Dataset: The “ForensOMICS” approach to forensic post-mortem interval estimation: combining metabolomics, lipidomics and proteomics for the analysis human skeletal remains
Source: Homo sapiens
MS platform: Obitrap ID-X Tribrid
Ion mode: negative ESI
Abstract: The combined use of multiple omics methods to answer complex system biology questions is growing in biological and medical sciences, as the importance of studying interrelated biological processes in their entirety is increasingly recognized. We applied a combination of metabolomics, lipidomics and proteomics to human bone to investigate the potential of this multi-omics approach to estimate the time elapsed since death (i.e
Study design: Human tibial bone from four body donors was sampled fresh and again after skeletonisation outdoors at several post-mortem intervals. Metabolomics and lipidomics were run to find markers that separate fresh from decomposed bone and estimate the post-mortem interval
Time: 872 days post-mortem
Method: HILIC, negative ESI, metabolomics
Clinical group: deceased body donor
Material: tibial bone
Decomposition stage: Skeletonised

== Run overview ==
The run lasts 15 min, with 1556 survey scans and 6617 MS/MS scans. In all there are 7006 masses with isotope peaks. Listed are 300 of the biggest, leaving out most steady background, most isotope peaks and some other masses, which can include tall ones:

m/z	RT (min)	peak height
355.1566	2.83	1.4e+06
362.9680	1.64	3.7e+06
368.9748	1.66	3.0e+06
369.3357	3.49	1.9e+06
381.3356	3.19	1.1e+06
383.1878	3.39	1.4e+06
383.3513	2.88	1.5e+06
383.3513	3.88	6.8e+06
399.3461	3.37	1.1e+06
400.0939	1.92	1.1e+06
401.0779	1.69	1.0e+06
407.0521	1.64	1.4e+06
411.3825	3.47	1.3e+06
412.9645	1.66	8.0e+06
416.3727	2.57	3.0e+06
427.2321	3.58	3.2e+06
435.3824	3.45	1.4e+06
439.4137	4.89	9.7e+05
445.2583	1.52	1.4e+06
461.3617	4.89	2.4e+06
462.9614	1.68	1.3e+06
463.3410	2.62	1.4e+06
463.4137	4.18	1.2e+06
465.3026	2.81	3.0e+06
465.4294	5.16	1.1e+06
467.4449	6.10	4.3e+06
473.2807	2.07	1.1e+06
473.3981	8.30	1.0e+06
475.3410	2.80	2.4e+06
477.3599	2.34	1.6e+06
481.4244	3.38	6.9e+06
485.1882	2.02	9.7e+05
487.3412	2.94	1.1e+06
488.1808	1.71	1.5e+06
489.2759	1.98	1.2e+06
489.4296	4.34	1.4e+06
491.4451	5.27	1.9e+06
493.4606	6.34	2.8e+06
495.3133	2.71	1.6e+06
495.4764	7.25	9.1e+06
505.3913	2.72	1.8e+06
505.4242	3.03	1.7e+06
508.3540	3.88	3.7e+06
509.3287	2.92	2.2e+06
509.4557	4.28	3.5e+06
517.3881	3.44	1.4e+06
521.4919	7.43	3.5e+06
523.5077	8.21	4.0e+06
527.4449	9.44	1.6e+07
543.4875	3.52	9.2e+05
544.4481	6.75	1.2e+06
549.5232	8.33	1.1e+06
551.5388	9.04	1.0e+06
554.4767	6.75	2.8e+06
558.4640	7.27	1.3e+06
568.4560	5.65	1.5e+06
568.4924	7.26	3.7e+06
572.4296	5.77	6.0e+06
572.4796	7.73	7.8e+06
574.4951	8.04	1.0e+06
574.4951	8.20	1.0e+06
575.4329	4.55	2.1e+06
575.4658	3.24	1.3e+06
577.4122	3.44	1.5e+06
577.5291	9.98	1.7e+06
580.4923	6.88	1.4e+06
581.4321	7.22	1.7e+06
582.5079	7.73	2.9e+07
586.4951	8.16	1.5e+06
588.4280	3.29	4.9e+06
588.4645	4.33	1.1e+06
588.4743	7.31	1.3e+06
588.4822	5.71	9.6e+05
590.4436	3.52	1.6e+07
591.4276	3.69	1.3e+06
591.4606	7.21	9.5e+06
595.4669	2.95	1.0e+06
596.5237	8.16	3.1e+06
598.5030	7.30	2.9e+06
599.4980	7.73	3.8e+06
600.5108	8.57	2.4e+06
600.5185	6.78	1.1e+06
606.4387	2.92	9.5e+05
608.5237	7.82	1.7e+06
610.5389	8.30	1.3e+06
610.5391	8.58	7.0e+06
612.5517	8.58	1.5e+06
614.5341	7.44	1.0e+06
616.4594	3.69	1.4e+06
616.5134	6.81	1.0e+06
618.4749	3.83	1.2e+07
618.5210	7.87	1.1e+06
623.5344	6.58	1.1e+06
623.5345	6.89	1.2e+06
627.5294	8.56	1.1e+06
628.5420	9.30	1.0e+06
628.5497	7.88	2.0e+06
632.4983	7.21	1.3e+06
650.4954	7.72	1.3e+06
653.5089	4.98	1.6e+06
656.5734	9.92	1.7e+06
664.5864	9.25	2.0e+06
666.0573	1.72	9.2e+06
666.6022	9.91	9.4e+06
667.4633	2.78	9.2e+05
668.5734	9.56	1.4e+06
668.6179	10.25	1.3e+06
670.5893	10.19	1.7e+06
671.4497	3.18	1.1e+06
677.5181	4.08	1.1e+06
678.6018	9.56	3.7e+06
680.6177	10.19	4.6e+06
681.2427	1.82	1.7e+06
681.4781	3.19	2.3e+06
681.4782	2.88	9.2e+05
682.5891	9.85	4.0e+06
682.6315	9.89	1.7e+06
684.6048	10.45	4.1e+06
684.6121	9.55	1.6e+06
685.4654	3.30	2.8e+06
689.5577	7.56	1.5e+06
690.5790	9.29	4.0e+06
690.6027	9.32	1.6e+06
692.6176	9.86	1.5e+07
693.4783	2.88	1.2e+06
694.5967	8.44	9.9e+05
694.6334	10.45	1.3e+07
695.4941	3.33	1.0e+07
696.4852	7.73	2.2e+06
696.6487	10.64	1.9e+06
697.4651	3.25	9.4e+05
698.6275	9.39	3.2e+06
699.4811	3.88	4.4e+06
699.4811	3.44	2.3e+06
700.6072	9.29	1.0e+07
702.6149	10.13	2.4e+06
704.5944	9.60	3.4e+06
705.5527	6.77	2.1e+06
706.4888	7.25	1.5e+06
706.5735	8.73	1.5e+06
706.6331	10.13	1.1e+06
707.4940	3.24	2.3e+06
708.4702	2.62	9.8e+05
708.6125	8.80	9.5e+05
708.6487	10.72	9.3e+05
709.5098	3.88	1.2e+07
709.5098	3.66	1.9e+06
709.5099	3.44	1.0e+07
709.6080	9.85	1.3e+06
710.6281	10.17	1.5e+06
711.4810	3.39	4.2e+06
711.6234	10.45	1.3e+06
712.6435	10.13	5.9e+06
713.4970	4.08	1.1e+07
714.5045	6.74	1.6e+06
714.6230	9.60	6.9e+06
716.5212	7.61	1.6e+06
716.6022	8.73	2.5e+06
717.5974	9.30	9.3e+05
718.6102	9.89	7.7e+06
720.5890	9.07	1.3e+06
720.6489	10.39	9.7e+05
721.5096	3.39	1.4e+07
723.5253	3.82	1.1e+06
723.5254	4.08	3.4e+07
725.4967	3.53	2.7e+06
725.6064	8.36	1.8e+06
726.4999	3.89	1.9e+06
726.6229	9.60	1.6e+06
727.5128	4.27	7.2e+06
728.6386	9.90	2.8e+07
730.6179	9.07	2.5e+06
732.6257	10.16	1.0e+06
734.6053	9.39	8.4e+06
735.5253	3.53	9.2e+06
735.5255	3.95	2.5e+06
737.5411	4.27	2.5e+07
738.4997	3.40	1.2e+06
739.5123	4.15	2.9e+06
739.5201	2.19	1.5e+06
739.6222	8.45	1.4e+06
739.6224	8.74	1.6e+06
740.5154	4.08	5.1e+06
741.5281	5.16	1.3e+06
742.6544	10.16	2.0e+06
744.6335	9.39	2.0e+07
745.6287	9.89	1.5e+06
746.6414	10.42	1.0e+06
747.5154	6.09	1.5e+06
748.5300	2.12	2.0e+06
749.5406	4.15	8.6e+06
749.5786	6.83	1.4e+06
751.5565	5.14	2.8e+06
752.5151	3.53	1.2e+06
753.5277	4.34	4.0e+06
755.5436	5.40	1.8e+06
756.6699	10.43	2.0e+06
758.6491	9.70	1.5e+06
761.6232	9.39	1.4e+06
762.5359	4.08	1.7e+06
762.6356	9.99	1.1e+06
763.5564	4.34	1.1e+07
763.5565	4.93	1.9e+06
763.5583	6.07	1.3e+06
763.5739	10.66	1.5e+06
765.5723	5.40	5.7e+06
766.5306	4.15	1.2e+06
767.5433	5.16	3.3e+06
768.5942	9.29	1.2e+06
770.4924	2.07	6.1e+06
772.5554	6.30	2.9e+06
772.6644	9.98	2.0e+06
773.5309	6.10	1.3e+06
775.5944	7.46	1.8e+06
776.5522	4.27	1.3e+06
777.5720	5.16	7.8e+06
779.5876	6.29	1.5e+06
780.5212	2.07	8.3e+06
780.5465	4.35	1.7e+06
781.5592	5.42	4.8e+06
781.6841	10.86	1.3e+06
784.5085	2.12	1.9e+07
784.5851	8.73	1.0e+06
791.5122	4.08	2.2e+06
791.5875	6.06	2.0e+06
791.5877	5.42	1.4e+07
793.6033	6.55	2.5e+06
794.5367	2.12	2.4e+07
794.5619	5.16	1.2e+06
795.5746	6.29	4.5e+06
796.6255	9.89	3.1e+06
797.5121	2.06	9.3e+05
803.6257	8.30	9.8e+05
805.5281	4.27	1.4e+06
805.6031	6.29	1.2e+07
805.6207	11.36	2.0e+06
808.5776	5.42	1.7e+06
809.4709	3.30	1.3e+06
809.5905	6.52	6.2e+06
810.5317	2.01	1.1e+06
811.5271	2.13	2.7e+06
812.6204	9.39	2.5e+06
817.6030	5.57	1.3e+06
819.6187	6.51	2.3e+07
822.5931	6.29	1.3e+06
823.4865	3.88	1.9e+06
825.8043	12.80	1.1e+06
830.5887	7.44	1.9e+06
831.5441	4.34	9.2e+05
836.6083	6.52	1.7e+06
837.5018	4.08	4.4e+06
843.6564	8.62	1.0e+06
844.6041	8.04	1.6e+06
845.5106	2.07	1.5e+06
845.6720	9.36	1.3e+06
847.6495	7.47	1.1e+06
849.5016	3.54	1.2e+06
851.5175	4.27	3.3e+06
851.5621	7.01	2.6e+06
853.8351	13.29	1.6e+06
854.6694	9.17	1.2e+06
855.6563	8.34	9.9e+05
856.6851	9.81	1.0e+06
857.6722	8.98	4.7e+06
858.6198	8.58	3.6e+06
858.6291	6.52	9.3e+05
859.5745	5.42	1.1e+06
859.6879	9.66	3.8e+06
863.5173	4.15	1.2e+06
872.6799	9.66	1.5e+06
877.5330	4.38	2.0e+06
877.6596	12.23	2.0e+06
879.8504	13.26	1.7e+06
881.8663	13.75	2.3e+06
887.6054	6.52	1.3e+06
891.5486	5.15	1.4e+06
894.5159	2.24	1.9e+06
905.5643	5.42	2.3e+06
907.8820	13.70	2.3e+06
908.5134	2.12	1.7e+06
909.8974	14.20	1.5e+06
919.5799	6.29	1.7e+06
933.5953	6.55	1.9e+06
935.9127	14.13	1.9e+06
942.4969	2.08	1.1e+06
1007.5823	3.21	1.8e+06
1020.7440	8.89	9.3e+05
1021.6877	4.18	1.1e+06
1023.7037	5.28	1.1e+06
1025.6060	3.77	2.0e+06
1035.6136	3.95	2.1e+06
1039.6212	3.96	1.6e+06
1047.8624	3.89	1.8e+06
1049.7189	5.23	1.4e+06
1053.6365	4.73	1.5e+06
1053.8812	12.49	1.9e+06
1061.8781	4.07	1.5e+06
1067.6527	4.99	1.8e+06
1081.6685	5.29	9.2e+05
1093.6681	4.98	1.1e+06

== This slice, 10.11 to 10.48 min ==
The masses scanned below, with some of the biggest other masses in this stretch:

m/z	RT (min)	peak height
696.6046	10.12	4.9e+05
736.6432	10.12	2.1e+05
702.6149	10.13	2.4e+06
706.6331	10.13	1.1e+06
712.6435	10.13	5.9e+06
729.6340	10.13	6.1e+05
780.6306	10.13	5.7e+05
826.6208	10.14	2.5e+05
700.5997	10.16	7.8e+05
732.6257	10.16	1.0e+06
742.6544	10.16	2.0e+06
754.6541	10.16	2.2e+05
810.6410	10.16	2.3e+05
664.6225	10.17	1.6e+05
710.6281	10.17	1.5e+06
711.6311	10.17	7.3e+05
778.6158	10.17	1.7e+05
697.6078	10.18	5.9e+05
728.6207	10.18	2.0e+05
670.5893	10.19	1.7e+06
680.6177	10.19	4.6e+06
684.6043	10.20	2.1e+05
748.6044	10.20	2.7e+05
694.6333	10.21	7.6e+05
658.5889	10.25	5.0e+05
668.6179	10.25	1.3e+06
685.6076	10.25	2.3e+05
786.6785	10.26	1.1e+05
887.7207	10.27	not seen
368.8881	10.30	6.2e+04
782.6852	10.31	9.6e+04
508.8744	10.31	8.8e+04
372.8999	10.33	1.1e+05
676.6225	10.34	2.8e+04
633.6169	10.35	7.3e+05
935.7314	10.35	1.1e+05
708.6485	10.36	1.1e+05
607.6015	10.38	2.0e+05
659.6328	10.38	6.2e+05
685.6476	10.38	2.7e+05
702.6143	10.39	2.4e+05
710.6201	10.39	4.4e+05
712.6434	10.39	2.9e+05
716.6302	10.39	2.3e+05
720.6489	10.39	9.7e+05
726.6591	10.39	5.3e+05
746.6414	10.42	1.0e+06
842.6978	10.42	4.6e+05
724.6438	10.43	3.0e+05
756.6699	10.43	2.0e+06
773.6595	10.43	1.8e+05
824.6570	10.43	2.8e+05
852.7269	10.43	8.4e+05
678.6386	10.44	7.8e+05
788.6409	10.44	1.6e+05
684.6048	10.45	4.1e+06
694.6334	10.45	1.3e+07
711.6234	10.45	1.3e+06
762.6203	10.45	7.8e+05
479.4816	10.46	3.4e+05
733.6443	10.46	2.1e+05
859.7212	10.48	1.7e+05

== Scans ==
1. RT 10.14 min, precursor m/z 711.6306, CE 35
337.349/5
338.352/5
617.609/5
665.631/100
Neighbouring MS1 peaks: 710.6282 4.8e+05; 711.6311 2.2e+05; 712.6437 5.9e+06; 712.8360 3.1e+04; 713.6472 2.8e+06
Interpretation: The ion is C43H84NO6-. Confidence 0.97. Class: Sphingolipids. What was isolated is the M+1 isotope of that ion.

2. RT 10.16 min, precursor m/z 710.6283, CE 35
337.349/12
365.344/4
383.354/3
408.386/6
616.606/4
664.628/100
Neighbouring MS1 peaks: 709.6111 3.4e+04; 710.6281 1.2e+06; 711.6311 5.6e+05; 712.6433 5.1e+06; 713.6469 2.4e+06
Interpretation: The ion is C43H84NO6-. A better scan would help confirm this.

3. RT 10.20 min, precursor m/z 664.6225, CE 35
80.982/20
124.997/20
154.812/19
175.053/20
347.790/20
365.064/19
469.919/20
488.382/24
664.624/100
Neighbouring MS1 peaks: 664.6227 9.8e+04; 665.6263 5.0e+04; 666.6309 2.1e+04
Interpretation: Elutes with scan 2, and together they fit one molecule, C42H83NO4, as [M+HCOO]- there and [M-H]- here. The ion is then C42H82NO4-.

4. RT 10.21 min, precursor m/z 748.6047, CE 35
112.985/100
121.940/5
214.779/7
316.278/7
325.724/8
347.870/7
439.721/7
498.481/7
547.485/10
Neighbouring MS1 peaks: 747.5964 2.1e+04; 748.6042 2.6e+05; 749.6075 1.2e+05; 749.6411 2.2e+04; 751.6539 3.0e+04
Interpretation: Tentative composition C43H83NNaO7-. Another ion of the same compound would help confirm this. Confidence 0.79.
Peak formulas, by exact mass:
- 112.985 = C2H2NaO4-

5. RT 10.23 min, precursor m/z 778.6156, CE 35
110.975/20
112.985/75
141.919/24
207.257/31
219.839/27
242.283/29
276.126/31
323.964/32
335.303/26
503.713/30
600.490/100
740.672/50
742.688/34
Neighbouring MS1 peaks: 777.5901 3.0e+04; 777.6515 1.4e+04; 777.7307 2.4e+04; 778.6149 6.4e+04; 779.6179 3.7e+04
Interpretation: Appears at about the same time as scan 2, and together they fit one molecule, C42H83NO4, as [M+HCOO]- there and [M+HCOO+HCOONa]- here. So this ion is probably C44H85NNaO8-.

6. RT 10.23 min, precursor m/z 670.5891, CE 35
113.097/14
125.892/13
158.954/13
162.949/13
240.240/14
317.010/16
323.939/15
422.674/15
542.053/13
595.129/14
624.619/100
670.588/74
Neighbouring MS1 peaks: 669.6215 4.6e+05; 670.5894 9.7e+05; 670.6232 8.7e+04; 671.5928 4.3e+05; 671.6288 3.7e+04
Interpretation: Likely inorganic or metal-containing ion. Confidence 0.65.

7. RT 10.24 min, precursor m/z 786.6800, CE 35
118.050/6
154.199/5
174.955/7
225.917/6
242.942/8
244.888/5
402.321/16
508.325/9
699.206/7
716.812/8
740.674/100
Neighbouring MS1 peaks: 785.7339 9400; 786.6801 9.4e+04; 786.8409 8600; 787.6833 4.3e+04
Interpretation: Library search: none. Formula: undetermined. Precursor loses CH2O2 to 740.674.

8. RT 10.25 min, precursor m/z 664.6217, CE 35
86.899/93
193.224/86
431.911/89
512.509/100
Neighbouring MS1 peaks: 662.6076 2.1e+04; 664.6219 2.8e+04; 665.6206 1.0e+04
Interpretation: Appears at about the same time as scan 2, and the two masses fit one molecule, C42H83NO4, as [M+HCOO]- there and [M-H]- here. From this scan alone: Likely inorganic or metal-containing ion. Confidence 0.65.

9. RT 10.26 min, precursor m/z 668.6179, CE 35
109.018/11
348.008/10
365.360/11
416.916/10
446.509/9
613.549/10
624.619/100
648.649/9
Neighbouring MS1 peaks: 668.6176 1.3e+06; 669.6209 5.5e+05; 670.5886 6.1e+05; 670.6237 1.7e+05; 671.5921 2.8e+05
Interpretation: Likely inorganic or metal-containing ion. Confidence 0.65.

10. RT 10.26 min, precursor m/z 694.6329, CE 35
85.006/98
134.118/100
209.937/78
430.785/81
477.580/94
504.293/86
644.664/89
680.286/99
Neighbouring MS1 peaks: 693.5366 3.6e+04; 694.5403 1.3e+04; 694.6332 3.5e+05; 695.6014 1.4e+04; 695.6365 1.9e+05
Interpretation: Tentative composition C43H84NO5-. Some main peaks are unassigned, so the spectrum may be mixed.

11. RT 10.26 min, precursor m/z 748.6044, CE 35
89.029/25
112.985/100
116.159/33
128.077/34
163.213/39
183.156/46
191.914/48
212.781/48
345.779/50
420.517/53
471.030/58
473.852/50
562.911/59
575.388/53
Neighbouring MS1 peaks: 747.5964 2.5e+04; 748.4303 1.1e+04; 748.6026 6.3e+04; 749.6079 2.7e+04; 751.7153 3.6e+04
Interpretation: Comes out with scan 10, and together they fit one molecule, C41H81NO3, as [M+CH3COO]- there and [M+CF3COO]- here. From this scan alone: Tentative composition C43H83NNaO7-. Another ion of the same compound would help confirm this. Some main peaks are unassigned, so the spectrum may be mixed.

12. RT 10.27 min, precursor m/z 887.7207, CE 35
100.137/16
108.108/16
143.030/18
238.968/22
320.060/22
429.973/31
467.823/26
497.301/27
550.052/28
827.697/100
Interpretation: The ion is C50H100N2O8P-. A better scan would help confirm this.

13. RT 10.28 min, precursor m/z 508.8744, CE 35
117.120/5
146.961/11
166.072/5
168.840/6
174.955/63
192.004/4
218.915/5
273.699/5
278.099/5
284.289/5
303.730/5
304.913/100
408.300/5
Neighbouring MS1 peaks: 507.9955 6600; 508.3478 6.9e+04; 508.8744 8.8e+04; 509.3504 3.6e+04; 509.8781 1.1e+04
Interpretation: Likely inorganic or metal-containing ion. Confidence 0.80. The spectrum may be mixed.

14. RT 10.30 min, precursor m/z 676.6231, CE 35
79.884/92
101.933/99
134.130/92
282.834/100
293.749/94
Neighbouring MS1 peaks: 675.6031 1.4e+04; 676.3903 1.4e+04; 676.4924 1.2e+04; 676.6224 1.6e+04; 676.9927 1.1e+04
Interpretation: Likely inorganic or metal-containing ion. Confidence 0.65. The spectrum may be mixed.

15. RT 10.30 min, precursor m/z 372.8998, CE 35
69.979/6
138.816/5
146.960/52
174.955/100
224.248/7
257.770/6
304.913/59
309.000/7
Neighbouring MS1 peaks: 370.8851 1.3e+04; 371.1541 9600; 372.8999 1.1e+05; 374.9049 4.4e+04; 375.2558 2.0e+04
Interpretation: Likely inorganic or metal-containing ion. Confidence 0.80.

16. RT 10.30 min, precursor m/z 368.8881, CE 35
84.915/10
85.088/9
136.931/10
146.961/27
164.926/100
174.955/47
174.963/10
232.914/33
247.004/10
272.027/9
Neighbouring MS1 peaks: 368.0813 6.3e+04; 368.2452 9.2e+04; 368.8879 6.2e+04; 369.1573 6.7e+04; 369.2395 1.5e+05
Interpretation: Likely inorganic or metal-containing ion. Confidence 0.80. The spectrum may be mixed.

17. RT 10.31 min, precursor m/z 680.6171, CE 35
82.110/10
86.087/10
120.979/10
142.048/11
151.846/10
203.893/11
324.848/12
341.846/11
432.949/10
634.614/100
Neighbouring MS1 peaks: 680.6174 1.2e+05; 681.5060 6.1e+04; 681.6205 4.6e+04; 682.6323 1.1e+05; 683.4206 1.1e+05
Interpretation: Comes out with scan 10, and the two masses fit one molecule, C41H81NO3, as [M+CH3COO]- there and [M+HCOO]- here. That would make the ion C42H82NO5-.

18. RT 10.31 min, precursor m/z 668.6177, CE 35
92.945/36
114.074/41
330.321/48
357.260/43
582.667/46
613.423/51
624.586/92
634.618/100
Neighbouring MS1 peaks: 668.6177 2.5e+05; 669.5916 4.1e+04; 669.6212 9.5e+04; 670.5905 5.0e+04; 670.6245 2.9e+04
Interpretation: Tentative composition C41H82NO5-. A better scan would help confirm this. Some main peaks are unassigned, so the spectrum may be mixed.

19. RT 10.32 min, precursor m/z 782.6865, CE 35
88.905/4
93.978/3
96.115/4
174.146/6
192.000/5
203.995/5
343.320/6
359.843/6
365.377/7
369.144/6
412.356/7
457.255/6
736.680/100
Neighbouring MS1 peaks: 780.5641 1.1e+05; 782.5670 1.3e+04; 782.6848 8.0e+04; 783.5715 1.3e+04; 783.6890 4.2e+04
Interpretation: Tentative composition C47H92NO7-. A better scan would help confirm this. Confidence 0.80.
Peak formulas, by exact mass:
- 343.320 = C21H43O3-
- 365.377 = C25H49O-
- 412.356 = C28H46NO-
- 736.680 = C46H90NO5- (CH2O2 lost)

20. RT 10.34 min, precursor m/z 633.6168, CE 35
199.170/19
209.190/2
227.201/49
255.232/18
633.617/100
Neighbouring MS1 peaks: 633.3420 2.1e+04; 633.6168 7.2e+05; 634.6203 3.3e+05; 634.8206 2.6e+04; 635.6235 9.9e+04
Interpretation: Formula C42H82O3 ([M-H]-), rings plus double bonds: 2. No structure assigned.
Peak formulas, by exact mass:
- 199.170 = C12H23O2-
- 227.201 = C14H27O2-
- 255.232 = C16H31O2-
- 633.617 = C42H81O3- (precursor)

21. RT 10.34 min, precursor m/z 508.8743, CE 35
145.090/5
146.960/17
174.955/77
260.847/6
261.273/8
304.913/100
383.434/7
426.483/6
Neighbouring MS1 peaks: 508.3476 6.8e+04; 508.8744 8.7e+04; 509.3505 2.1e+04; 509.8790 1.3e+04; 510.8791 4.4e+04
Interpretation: Likely inorganic or metal-containing ion. Confidence 0.80. The spectrum may be mixed.

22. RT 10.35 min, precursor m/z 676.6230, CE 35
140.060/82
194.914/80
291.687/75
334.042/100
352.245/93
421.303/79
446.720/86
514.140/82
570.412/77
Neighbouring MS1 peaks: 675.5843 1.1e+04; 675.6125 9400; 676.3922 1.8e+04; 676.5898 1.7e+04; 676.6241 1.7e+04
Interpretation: Tentative composition C43H82NO4-. Another ion of the same compound would help confirm this. Some main peaks are unassigned, so the spectrum may be mixed. The spectrum may be mixed.

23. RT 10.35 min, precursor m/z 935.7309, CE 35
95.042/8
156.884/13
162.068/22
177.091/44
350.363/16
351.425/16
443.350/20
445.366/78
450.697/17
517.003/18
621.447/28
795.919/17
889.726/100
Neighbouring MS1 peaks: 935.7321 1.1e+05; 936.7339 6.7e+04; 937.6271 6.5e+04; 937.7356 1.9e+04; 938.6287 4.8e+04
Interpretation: Tentative composition C59H99O8-. Confidence 0.74.
Peak formulas, by exact mass:
- 162.068 = C10H10O2-•
- 177.091 = C11H13O2-
- 443.350 = C29H47O3-
- 445.366 = C29H49O3-
- 889.726 = C58H97O6- (CH2O2 lost)

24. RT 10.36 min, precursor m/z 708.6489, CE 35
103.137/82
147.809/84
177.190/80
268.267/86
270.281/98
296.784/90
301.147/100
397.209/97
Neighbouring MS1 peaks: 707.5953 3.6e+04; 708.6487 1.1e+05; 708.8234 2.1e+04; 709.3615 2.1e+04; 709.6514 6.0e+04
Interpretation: Tentative composition C44H86NO5-. Some main peaks are unassigned, so the spectrum may be mixed.

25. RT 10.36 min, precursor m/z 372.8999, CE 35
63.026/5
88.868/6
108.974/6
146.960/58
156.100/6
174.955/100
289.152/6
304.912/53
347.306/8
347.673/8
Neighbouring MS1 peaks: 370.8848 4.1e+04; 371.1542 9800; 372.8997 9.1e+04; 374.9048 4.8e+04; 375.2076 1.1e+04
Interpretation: Likely inorganic or metal-containing ion. Confidence 0.80.

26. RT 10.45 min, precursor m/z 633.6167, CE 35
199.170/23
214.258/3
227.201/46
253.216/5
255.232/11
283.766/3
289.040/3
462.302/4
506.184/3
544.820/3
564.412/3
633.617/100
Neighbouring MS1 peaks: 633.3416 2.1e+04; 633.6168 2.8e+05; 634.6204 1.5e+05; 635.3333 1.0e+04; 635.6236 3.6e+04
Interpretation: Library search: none. Tentative formulas, best first: C42H81O3- 0.92. Top candidate: [M-H]- of C42H82O3. Under C42H81O3-: assigned ions: 255.232 C16H31O2-, 253.216 C16H29O2-, 227.201 C14H27O2-, 199.170 C12H23O2-.

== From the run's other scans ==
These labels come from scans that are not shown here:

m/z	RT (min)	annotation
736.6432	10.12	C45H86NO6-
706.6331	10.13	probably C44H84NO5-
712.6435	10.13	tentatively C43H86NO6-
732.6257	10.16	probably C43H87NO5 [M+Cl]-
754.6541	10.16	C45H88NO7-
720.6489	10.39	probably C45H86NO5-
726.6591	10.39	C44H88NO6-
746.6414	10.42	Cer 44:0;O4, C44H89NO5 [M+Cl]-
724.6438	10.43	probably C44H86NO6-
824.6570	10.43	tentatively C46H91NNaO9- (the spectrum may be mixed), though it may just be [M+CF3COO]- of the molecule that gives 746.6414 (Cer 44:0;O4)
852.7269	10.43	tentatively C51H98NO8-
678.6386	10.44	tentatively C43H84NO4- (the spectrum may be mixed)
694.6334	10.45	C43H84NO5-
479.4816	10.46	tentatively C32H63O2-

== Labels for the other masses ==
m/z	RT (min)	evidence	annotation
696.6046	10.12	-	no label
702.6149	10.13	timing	probably [M+Cl]- of the molecule that gives 712.6435 (tentatively C42H85NO4)
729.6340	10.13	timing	probably [M+NO3]- of the molecule that gives 712.6435 (tentatively C42H85NO4)
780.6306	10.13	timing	probably [M+HCOO+HCOONa]- of the molecule that gives 712.6435 (tentatively C42H85NO4)
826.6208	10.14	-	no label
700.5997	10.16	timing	probably [M+Cl]- of the molecule that gives 710.6281 (C42H83NO4)
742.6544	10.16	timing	probably [M+HCOO]- of the molecule that gives 732.6257 (C43H87NO5)
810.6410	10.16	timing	probably [M+CF3COO]- of the molecule that gives 732.6257 (C43H87NO5)
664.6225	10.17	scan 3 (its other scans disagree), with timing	probably [M-H]- of the molecule that gives 710.6281 (C42H83NO4)
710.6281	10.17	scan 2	probably C43H84NO6-, which with 664.6225, 700.5997 and 778.6158 fits [M+HCOO]- of C42H83NO4
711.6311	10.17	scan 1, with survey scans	probably an isotope peak of 710.6281
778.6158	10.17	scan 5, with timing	probably [M+HCOO+HCOONa]- of the molecule that gives 710.6281 (C42H83NO4)
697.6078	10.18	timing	probably [M+NO3]- of the molecule that gives 680.6177 (C41H81NO3)
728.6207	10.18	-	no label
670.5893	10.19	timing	probably [M+Cl]- of the molecule that gives 680.6177 (C41H81NO3)
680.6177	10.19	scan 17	probably C42H82NO5-, which with 670.5893, 697.6078 and 748.6044 fits [M+HCOO]- of C41H81NO3
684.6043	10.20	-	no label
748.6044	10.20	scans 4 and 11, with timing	probably [M+HCOO+HCOONa]- of the molecule that gives 680.6177 (C41H81NO3)
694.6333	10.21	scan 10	tentatively C43H84NO5- (the spectrum may be mixed)
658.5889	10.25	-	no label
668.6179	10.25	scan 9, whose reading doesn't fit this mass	no label
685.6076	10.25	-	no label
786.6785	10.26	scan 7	no label
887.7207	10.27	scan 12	probably C50H100N2O8P- (not in the survey scan, so doubtful)
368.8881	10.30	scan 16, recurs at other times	probably an inorganic or metal-containing ion (perhaps background, or a peak's tail)
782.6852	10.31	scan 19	tentatively C47H92NO7-
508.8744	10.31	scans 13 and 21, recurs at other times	probably an inorganic or metal-containing ion (perhaps background, or a peak's tail)
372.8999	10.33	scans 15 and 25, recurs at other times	probably an inorganic or metal-containing ion (perhaps background, or a peak's tail)
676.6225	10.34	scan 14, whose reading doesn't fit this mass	no label
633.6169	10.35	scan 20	probably C42H82O3 [M-H]-
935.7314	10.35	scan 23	tentatively C59H99O8-
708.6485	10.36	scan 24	tentatively C44H86NO5- (the spectrum may be mixed)
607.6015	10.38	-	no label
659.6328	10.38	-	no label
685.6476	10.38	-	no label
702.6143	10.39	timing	probably [M+Cl]- of the molecule that gives 726.6591 (C42H85NO4)
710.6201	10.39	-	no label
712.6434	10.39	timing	probably [M+HCOO]- of the molecule that gives 726.6591 (C42H85NO4)
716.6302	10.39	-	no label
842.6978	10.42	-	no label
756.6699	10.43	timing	probably [M+HCOO]- of the molecule that gives 746.6414 (Cer 44:0;O4)
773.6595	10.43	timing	probably [M+NO3]- of the molecule that gives 746.6414 (Cer 44:0;O4)
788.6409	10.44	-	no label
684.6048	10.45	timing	probably [M+Cl]- of the molecule that gives 694.6334 (C42H83NO3)
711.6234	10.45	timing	probably [M+NO3]- of the molecule that gives 694.6334 (C42H83NO3)
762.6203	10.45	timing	probably [M+HCOO+HCOONa]- of the molecule that gives 694.6334 (C42H83NO3)
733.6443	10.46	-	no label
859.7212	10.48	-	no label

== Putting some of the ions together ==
- At 10.13 min, 4 masses probably come from one molecule, C42H85NO4: 712.6435 [M+HCOO]-, 702.6149 [M+Cl]-, 729.6340 [M+NO3]- and 780.6306 [M+HCOO+HCOONa]-.
- At 10.16 min, 3 masses probably come from one molecule, C43H87NO5: 732.6257 [M+Cl]-, 742.6544 [M+HCOO]- and 810.6410 [M+CF3COO]-.
- At 10.17 min, 4 masses probably come from one molecule, C42H83NO4: 710.6281 [M+HCOO]-, 664.6225 [M-H]-, 700.5997 [M+Cl]- and 778.6158 [M+HCOO+HCOONa]-.
- At 10.19 min, 4 masses probably come from one molecule, C41H81NO3: 680.6177 [M+HCOO]-, 670.5893 [M+Cl]-, 697.6078 [M+NO3]- and 748.6044 [M+HCOO+HCOONa]-.
- At 10.39 min, 3 masses probably come from one molecule, C42H85NO4: 726.6591 [M+CH3COO]-, 712.6434 [M+HCOO]- and 702.6143 [M+Cl]-.
- At 10.42 min, 3 masses probably come from one molecule, Cer 44:0;O4 (C44H89NO5): 746.6414 [M+Cl]-, 756.6699 [M+HCOO]- and 773.6595 [M+NO3]-.
- At 10.45 min, 4 masses probably come from one molecule, C42H83NO3: 694.6334 [M+HCOO]-, 684.6048 [M+Cl]-, 711.6234 [M+NO3]- and 762.6203 [M+HCOO+HCOONa]-.